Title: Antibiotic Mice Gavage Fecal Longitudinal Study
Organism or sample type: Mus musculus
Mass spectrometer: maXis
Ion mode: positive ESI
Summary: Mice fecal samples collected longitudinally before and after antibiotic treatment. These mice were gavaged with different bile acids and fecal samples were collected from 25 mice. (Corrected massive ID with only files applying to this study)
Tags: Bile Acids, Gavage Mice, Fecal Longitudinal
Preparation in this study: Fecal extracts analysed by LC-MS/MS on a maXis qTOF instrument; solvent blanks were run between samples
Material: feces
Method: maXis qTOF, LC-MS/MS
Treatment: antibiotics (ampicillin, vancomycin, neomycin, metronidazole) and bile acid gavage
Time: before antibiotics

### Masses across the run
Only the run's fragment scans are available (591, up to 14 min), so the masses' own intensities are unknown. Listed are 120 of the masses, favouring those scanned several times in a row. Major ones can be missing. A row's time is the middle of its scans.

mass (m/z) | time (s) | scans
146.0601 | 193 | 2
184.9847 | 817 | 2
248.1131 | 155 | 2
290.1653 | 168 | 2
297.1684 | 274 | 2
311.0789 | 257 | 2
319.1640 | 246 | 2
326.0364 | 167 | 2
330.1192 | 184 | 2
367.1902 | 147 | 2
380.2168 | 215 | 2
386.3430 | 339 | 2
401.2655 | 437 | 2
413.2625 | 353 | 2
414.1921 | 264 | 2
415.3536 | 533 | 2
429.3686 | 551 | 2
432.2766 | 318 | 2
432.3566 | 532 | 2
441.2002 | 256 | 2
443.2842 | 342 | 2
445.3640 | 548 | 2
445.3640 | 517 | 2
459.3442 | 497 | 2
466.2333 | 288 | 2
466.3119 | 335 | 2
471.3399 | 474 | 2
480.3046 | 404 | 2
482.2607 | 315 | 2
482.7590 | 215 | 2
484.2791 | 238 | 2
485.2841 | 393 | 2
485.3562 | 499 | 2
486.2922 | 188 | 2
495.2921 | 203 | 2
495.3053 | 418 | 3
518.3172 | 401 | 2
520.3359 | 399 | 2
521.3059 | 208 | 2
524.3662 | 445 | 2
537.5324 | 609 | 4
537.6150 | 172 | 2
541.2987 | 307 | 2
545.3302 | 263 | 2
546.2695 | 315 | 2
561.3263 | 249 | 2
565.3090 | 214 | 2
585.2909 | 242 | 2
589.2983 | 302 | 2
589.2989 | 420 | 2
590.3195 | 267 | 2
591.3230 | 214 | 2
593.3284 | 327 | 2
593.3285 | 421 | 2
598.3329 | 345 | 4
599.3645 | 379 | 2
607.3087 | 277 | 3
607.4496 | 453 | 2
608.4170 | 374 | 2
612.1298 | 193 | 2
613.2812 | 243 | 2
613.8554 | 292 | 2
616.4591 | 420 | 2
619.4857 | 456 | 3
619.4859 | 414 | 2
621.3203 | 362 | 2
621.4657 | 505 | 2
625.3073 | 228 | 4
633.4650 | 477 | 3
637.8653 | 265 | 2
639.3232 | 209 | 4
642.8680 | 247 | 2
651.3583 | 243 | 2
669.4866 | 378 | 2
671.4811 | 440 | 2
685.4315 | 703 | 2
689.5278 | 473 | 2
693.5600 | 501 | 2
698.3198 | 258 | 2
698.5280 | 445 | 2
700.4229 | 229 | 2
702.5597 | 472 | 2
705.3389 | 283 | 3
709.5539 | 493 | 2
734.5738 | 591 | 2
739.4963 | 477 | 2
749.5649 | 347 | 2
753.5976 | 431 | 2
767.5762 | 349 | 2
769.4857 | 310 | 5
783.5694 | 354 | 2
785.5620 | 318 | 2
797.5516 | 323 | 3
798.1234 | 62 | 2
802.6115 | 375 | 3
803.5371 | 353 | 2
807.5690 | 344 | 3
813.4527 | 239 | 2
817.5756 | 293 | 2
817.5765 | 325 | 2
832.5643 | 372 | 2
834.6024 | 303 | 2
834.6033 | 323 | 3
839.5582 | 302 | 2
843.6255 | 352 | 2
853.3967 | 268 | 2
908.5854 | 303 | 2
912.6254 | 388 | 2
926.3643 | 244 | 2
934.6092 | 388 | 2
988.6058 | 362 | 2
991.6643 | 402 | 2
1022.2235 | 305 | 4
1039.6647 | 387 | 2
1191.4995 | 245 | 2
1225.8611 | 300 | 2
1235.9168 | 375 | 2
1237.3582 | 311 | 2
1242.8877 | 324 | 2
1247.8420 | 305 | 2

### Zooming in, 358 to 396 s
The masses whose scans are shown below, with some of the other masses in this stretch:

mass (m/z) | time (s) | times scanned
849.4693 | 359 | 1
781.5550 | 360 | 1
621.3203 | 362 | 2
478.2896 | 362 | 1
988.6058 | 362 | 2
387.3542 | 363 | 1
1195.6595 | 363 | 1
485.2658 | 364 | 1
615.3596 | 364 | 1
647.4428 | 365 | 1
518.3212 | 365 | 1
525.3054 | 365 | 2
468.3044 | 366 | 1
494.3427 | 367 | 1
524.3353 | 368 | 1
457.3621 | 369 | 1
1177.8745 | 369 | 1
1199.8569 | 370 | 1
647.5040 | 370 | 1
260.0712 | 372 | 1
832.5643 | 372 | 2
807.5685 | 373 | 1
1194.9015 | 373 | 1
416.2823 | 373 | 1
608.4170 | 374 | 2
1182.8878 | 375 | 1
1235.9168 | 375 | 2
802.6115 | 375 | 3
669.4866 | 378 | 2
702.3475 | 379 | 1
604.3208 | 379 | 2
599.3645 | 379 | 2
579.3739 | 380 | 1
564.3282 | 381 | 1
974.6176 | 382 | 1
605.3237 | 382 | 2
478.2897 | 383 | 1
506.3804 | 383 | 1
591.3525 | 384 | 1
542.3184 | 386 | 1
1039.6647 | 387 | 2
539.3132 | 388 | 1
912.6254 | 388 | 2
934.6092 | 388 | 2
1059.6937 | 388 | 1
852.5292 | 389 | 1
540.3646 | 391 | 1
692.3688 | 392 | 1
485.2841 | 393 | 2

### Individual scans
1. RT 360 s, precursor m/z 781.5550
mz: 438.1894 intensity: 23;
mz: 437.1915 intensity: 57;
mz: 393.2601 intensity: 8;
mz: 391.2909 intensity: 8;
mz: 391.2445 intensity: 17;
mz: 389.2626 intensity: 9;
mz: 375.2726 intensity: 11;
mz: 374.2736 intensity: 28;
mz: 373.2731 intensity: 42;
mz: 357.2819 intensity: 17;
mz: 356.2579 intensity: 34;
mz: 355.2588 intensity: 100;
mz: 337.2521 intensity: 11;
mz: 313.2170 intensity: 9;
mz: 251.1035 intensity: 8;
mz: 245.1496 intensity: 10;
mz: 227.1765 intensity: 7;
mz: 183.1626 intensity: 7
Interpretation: Tentative composition C48H77O8+. Some main peaks are unassigned, so the spectrum may be mixed.

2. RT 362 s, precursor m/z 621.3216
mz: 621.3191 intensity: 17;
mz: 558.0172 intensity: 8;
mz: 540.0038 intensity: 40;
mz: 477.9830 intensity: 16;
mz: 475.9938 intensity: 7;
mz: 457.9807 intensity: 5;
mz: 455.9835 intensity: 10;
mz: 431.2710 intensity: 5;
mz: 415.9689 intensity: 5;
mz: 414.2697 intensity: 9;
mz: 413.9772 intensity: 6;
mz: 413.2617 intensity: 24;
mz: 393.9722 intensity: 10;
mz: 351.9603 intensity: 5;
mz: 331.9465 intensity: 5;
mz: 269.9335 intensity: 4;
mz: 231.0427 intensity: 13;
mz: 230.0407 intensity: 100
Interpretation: Tentative composition C31H50NaO11+.
Assigned peaks: 621.3191 = precursor | 413.2617 = C24H38NaO4+

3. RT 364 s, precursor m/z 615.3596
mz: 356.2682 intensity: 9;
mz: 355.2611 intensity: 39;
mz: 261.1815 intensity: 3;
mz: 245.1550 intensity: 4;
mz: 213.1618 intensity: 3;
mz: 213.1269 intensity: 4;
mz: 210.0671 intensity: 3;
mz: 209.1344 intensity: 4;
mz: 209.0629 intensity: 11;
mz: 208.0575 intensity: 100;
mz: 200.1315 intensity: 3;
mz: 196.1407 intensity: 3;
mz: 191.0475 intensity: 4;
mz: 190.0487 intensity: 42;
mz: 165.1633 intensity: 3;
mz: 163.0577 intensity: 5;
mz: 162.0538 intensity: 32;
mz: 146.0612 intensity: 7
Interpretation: Tentative composition C34H51N2O8+. Class: Steroids and steroid derivatives.
Assigned peaks: 190.0487 = C10H8NO3+ | 162.0538 = C9H8NO2+ | 146.0612 = C9H8NO+

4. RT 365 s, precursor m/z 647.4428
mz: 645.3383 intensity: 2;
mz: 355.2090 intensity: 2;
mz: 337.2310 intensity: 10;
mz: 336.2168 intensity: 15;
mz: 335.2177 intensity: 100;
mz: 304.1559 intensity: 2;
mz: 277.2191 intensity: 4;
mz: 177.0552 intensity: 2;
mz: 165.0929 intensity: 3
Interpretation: Tentative composition C36H64NaO8+.
Assigned peaks: 337.2310 = C18H34NaO4+ | 335.2177 = C18H32NaO4+

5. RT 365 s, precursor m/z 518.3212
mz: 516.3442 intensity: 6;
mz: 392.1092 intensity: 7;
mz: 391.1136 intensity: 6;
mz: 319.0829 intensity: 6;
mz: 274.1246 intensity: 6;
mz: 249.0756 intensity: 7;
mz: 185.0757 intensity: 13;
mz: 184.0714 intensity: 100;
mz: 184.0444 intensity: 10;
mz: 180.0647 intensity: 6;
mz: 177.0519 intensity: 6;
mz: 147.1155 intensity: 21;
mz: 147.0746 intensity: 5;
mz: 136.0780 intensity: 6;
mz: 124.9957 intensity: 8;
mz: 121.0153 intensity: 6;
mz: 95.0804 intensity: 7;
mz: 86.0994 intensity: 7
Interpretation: C26H49NO7P+; most likely C26H48NO7P as [M+H]+. No structure assigned. Class: Glycerophospholipids.
Assigned peaks: 184.0714 = C5H15NO4P+ | 180.0647 = C9H10NO3+ | 147.1155 = C11H15+

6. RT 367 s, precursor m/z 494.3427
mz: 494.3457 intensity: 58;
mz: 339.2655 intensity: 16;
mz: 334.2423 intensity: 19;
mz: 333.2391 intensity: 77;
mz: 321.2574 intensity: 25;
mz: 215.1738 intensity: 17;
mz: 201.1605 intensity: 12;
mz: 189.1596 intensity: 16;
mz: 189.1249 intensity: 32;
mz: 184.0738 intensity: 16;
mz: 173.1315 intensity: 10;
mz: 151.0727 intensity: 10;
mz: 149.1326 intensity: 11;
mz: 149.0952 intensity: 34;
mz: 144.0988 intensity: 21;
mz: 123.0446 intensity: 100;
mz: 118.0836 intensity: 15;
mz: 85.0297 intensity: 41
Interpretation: Tentative composition C28H48NO6+. A better scan would help confirm this.
Assigned peaks: 494.3457 = precursor | 333.2391 = C21H33O3+ | 173.1315 = C13H17+ | 149.1326 = C11H17+ | 149.0952 = C10H13O+ | 123.0446 = C7H7O2+ | 85.0297 = C4H5O2+

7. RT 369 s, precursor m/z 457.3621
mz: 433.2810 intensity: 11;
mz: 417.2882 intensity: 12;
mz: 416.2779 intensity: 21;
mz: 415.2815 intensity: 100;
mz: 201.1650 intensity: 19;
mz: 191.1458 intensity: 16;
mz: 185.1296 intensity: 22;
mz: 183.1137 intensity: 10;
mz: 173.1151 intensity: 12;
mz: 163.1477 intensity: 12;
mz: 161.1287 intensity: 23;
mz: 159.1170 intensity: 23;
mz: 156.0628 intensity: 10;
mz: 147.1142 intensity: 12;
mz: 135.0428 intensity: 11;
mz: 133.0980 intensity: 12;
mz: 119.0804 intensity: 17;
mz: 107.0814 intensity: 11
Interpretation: Fragments with one fitting formula: 159.1170 C12H15+, 119.0804 C4H11N2O2+.

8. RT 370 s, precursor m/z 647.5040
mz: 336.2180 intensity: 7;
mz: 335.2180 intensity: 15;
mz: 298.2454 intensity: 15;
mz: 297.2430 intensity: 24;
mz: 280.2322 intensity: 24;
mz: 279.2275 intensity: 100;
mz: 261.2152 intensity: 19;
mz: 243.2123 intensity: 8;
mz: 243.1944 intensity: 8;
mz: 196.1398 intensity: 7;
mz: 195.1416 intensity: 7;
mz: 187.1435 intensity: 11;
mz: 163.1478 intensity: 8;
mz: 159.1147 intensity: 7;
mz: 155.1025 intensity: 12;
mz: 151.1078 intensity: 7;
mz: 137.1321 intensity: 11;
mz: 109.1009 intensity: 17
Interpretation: Tentative composition C36H71O9+. A better scan would help confirm this. Some main peaks are unassigned, so the spectrum may be mixed.

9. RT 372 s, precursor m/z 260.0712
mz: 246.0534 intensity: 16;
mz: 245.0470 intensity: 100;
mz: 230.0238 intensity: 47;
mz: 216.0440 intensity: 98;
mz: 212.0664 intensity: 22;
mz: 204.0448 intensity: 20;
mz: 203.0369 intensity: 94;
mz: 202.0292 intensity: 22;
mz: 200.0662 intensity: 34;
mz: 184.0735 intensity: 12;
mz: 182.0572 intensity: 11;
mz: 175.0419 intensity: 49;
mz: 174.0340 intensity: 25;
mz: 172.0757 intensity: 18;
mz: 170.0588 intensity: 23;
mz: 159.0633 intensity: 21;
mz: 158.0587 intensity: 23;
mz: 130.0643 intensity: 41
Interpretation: Candidate ion formulas, none certain: C17H10NO2+ 0.14; C14H11FNO3+ 0.11.

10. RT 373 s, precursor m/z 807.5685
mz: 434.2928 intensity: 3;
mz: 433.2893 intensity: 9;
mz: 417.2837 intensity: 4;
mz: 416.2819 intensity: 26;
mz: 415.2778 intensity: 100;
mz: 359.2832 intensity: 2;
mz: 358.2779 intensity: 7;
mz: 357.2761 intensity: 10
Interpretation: The ion is C48H80NaO8+.
Assigned peaks: 415.2778 = C24H40NaO4+

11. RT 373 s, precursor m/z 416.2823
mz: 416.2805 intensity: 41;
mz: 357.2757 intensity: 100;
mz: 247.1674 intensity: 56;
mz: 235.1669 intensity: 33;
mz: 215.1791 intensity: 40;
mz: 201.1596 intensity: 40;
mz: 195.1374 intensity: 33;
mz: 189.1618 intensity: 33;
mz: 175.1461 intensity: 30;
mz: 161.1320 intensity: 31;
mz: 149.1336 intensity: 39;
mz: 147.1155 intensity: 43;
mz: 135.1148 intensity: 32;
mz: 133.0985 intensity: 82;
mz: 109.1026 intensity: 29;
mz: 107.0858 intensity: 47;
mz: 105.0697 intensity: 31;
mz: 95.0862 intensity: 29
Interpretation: Fragments with one fitting formula: 149.1336 C11H17+, 109.1026 C8H13+, 107.0858 C8H11+, 95.0862 C7H11+.

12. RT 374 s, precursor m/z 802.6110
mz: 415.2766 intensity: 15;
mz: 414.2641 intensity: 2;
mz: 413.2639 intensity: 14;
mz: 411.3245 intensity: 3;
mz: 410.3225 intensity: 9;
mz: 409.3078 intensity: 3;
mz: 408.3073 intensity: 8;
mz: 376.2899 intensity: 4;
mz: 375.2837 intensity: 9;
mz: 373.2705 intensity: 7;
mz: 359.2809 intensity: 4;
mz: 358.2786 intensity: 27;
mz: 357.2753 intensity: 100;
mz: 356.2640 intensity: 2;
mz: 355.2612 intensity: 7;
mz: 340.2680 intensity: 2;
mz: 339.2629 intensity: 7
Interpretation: The ion is C48H84NO8+. Another ion of the same compound would help confirm this.
Assigned peaks: 413.2639 = C26H37O4+ | 410.3225 = C24H44NO4+ | 373.2705 = C24H37O3+ | 357.2753 = C24H37O2+ | 355.2612 = C24H35O2+

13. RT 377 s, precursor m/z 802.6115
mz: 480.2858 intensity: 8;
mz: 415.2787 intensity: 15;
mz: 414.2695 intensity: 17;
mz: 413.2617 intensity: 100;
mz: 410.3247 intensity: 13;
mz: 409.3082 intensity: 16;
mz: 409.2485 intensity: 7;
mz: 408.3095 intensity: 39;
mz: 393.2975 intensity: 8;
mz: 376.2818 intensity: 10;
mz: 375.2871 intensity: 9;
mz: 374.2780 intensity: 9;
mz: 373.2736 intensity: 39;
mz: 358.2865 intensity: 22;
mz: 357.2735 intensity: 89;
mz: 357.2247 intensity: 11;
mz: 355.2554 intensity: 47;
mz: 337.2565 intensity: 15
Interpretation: Tentative composition C48H84NO8+. Another ion of the same compound would help confirm this. Some main peaks are unassigned, so the spectrum may be mixed.

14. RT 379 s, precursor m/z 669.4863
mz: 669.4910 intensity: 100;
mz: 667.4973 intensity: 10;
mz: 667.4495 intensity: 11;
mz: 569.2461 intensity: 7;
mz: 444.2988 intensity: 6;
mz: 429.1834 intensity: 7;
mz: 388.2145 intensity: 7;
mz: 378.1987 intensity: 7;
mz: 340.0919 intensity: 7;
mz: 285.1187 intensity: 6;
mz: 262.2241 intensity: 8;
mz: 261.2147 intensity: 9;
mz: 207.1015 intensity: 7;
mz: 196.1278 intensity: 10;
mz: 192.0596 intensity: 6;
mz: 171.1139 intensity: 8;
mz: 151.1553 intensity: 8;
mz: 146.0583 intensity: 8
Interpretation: Tentative composition C36H70NaO9+. Another ion of the same compound would help confirm this.

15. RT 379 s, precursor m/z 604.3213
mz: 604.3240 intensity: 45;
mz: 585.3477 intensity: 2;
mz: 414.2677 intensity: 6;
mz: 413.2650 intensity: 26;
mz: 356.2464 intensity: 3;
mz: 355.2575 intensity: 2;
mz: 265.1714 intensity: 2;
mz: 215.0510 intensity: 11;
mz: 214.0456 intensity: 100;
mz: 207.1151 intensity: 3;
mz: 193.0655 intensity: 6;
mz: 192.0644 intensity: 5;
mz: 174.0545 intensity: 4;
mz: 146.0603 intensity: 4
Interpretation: Tentative composition C34H47NNaO7+.
Assigned peaks: 604.3240 = precursor | 214.0456 = C10H9NNaO3+ | 193.0655 = C14H9O+
Structure candidates for C34H47NO7 [M+Na]+, most likely first: CC(CCC(=O)O)C1CCC2C3C(O)CC4CC(OC(=O)CC5C(=O)Nc6ccccc65)CCC4(C)C3CC(O)C12C (in silico) (0.23) | other (0.77)

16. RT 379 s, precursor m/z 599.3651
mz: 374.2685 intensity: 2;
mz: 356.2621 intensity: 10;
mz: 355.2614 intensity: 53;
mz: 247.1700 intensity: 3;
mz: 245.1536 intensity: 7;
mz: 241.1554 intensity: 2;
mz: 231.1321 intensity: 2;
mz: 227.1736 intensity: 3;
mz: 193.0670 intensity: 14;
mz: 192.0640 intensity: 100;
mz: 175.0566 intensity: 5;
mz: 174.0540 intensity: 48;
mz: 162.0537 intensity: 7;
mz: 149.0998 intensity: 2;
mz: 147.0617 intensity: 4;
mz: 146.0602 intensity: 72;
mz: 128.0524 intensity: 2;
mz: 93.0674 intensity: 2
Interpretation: C34H51N2O7+; most likely C34H47NO7 as [M+NH4]+. No structure assigned. Class: Steroids and steroid derivatives.
Assigned peaks: 245.1536 = C16H21O2+ | 192.0640 = C10H10NO3+ | 174.0540 = C10H8NO2+ | 162.0537 = C9H8NO2+ | 146.0602 = C9H8NO+
Structure candidates for C34H47NO7 [M+NH4]+, most likely first: CC(CCC(=O)O)C1CCC2C3C(O)CC4CC(OC(=O)CC5C(=O)Nc6ccccc65)CCC4(C)C3CC(O)C12C (in silico) (0.15) | other (0.85)

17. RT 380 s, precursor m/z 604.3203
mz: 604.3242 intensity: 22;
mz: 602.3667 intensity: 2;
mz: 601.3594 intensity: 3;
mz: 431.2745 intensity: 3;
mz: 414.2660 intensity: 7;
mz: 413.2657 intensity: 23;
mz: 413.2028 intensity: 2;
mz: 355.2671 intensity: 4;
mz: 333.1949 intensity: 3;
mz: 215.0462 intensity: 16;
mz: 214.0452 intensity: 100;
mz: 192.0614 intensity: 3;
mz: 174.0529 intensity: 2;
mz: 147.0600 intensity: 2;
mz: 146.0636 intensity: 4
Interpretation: Appears at about the same time as scan 16, and together they fit one molecule, C34H47NO7, as [M+NH4]+ there and [M+Na]+ here. So this ion is probably C34H47NNaO7+.
Assigned peaks: 604.3242 = precursor | 414.2660 = C25H36NO4+
Structure candidates for C34H47NO7 [M+Na]+, most likely first: CC(CCC(=O)O)C1CCC2C3C(O)CC4CC(OC(=O)CC5C(=O)Nc6ccccc65)CCC4(C)C3CC(O)C12C (in silico) (0.23) | other (0.77)

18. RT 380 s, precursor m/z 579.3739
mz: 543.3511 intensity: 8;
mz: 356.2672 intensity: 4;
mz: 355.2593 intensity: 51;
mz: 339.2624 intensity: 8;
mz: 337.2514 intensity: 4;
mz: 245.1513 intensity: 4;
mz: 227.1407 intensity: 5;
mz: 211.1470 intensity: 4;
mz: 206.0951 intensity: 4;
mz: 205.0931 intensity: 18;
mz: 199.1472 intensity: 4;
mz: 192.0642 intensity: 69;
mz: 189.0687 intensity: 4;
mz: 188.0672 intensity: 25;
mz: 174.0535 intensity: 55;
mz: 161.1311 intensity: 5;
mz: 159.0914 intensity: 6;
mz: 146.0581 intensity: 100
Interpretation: Unknown.

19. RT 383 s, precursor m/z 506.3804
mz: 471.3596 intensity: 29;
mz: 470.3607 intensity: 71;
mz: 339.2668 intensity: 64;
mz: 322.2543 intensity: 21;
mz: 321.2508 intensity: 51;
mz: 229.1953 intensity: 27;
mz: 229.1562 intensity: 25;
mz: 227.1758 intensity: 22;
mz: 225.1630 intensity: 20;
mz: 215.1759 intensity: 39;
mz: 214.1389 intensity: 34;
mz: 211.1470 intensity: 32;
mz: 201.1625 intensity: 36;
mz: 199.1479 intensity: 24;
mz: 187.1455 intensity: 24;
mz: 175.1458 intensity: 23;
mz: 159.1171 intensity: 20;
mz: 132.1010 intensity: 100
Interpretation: Likely leucinodeoxycholic acid, CC(C)CC(NC(=O)CCC(C)C1CCC2C3CCC4CC(O)CCC4(C)C3CC(O)C12C)C(=O)O or a close isomer (C30H51NO5, [M+H]+). Class: Steroids and steroid derivatives.
Assigned peaks: 470.3607 = C30H48NO3+ (2 H2O lost) | 229.1953 = C17H25+ | 229.1562 = C16H21O+ | 225.1630 = C17H21+ | 211.1470 = C16H19+ | 201.1625 = C15H21+ | 199.1479 = C15H19+ | 159.1171 = C12H15+ | 132.1010 = C6H14NO2+

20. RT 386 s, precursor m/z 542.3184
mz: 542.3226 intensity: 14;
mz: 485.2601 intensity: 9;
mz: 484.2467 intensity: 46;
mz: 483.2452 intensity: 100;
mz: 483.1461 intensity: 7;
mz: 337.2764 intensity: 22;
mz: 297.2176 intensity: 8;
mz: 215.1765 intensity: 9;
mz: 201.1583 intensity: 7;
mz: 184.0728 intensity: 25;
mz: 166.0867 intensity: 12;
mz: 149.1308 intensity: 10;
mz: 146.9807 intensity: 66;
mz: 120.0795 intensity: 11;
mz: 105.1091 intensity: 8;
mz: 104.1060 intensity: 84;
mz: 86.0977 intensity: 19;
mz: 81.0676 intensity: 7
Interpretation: The ion is C26H50NNaO7P+.
Assigned peaks: 542.3226 = precursor | 485.2601 = C23H43NaO7P+ (C3H7N lost) | 483.2452 = C23H41NaO7P+ (C3H9N lost) | 166.0867 = C9H12NO2+ | 146.9807 = C2H5NaO4P+ | 104.1060 = C5H14NO+ | 86.0977 = C5H12N+

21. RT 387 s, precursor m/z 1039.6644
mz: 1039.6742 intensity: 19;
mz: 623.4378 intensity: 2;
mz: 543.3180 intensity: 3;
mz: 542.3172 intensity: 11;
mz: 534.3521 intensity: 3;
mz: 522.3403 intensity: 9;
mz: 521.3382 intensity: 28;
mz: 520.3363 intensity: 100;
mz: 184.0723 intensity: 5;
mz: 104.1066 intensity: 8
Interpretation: Tentative composition C52H101N2O14P2+. A better scan would help confirm this. Some main peaks are unassigned, so the spectrum may be mixed.

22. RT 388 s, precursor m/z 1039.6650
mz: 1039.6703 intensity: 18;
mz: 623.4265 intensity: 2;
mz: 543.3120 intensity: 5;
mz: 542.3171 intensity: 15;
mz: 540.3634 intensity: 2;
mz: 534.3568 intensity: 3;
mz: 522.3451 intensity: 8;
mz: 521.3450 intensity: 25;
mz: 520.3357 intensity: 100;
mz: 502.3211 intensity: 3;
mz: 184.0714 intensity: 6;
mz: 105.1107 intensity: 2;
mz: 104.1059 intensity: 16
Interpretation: Tentative composition C52H101N2O14P2+. A better scan would help confirm this. Some main peaks are unassigned, so the spectrum may be mixed.

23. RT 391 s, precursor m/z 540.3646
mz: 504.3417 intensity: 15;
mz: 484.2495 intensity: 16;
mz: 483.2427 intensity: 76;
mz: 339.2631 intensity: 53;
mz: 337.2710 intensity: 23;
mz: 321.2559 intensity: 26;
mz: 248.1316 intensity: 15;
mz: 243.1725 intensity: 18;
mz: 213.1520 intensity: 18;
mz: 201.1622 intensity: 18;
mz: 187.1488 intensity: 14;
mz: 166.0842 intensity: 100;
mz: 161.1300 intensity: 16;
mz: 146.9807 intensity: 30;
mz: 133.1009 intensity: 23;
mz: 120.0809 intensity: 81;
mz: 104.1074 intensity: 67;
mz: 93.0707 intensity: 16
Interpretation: C33H50NO5+; most likely C33H49NO5 as [M+H]+. No structure assigned.
Assigned peaks: 504.3417 = C33H46NO3+ (2 H2O lost) | 337.2710 = C21H37O3+ | 321.2559 = C24H33+ | 243.1725 = C17H23O+ | 201.1622 = C15H21+ | 187.1488 = C14H19+ | 133.1009 = C10H13+ | 120.0809 = C8H10N+ | 104.1074 = C5H14NO+ | 93.0707 = C7H9+
Structure candidates for C33H49NO5 [M+H]+, most likely first: Phe-DCA, CC(CCC(=O)NC(Cc1ccccc1)C(=O)O)C1CCC2C3CCC4CC(O)CCC4(C)C3CC(O)C12C (0.09) | Phenylalanine conjugated chenodeoxycholic acid, CC(CCC(=O)NC(Cc1ccccc1)C(=O)O)C1CCC2C3C(O)CC4CC(O)CCC4(C)C3CCC12C (0.07) | other (0.84)

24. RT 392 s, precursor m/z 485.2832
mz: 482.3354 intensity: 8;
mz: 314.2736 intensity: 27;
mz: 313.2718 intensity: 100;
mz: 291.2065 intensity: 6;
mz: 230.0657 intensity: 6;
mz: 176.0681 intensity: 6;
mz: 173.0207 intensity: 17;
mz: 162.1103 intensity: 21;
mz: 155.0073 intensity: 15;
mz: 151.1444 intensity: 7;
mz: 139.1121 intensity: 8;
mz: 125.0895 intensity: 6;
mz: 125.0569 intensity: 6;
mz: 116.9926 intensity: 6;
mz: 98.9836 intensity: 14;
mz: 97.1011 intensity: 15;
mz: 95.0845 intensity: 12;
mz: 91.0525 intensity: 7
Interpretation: Likely the lipid LPG 16:0 (C22H45O9P, [M+H]+).
Assigned peaks: 313.2718 = C19H37O3+ | 291.2065 = C15H32O3P+ | 173.0207 = C3H10O6P+ | 139.1121 = C9H15O+ | 98.9836 = H4O4P+ | 97.1011 = C7H13+ | 95.0845 = C7H11+ | 91.0525 = C7H7+

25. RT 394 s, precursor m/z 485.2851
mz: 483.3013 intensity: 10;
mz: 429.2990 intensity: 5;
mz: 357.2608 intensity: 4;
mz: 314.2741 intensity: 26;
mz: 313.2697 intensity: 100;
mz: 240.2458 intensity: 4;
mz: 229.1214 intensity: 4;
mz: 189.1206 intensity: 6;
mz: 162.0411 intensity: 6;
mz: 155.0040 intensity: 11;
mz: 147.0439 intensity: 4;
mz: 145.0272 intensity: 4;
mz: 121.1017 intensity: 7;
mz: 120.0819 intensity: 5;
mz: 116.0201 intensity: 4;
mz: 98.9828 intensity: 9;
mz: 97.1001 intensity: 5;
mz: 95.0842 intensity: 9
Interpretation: Tentative composition C22H46O9P+.

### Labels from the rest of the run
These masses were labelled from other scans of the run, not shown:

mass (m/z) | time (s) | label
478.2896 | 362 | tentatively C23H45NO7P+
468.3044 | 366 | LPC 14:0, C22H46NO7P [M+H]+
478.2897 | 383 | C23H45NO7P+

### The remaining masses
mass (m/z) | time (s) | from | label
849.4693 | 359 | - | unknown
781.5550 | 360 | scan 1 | tentatively C48H77O8+ (the spectrum may be mixed)
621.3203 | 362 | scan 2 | tentatively C31H50NaO11+
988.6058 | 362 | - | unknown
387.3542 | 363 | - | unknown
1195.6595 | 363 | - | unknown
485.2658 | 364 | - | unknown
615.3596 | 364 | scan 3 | tentatively C34H51N2O8+
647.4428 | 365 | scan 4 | tentatively C36H64NaO8+
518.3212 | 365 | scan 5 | probably C26H48NO7P [M+H]+
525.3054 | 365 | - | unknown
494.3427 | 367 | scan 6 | tentatively C28H48NO6+
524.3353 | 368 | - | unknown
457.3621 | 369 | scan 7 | unknown
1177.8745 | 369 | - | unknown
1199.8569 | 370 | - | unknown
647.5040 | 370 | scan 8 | tentatively C36H71O9+ (the spectrum may be mixed)
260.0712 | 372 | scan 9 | unknown
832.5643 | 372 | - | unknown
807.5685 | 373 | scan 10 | C48H80NaO8+
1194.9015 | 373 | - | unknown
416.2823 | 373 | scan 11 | unknown
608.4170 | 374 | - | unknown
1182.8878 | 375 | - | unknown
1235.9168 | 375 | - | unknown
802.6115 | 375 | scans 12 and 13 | probably C48H84NO8+
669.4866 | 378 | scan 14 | tentatively C36H70NaO9+
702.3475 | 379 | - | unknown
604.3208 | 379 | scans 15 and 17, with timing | probably [M+Na]+ of the molecule that gives 599.3645 (C34H47NO7)
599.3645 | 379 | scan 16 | probably C34H47NO7 [M+NH4]+
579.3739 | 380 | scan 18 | unknown
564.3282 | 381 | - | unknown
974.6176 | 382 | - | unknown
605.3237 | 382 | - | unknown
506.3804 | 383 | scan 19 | likely leucinodeoxycholic acid or an isomer, C30H51NO5 [M+H]+
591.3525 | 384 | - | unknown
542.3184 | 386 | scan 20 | C26H50NNaO7P+
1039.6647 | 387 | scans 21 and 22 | tentatively C52H101N2O14P2+ (the spectrum may be mixed)
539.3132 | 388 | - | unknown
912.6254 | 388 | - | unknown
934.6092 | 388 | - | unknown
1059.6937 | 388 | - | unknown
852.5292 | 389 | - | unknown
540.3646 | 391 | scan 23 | probably C33H49NO5 [M+H]+
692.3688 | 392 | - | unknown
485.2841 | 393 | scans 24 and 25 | likely LPG 16:0, C22H45O9P [M+H]+

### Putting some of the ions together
- At 379 s, 2 masses probably come from one molecule, C34H47NO7: 599.3645 [M+NH4]+ and 604.3208 [M+Na]+.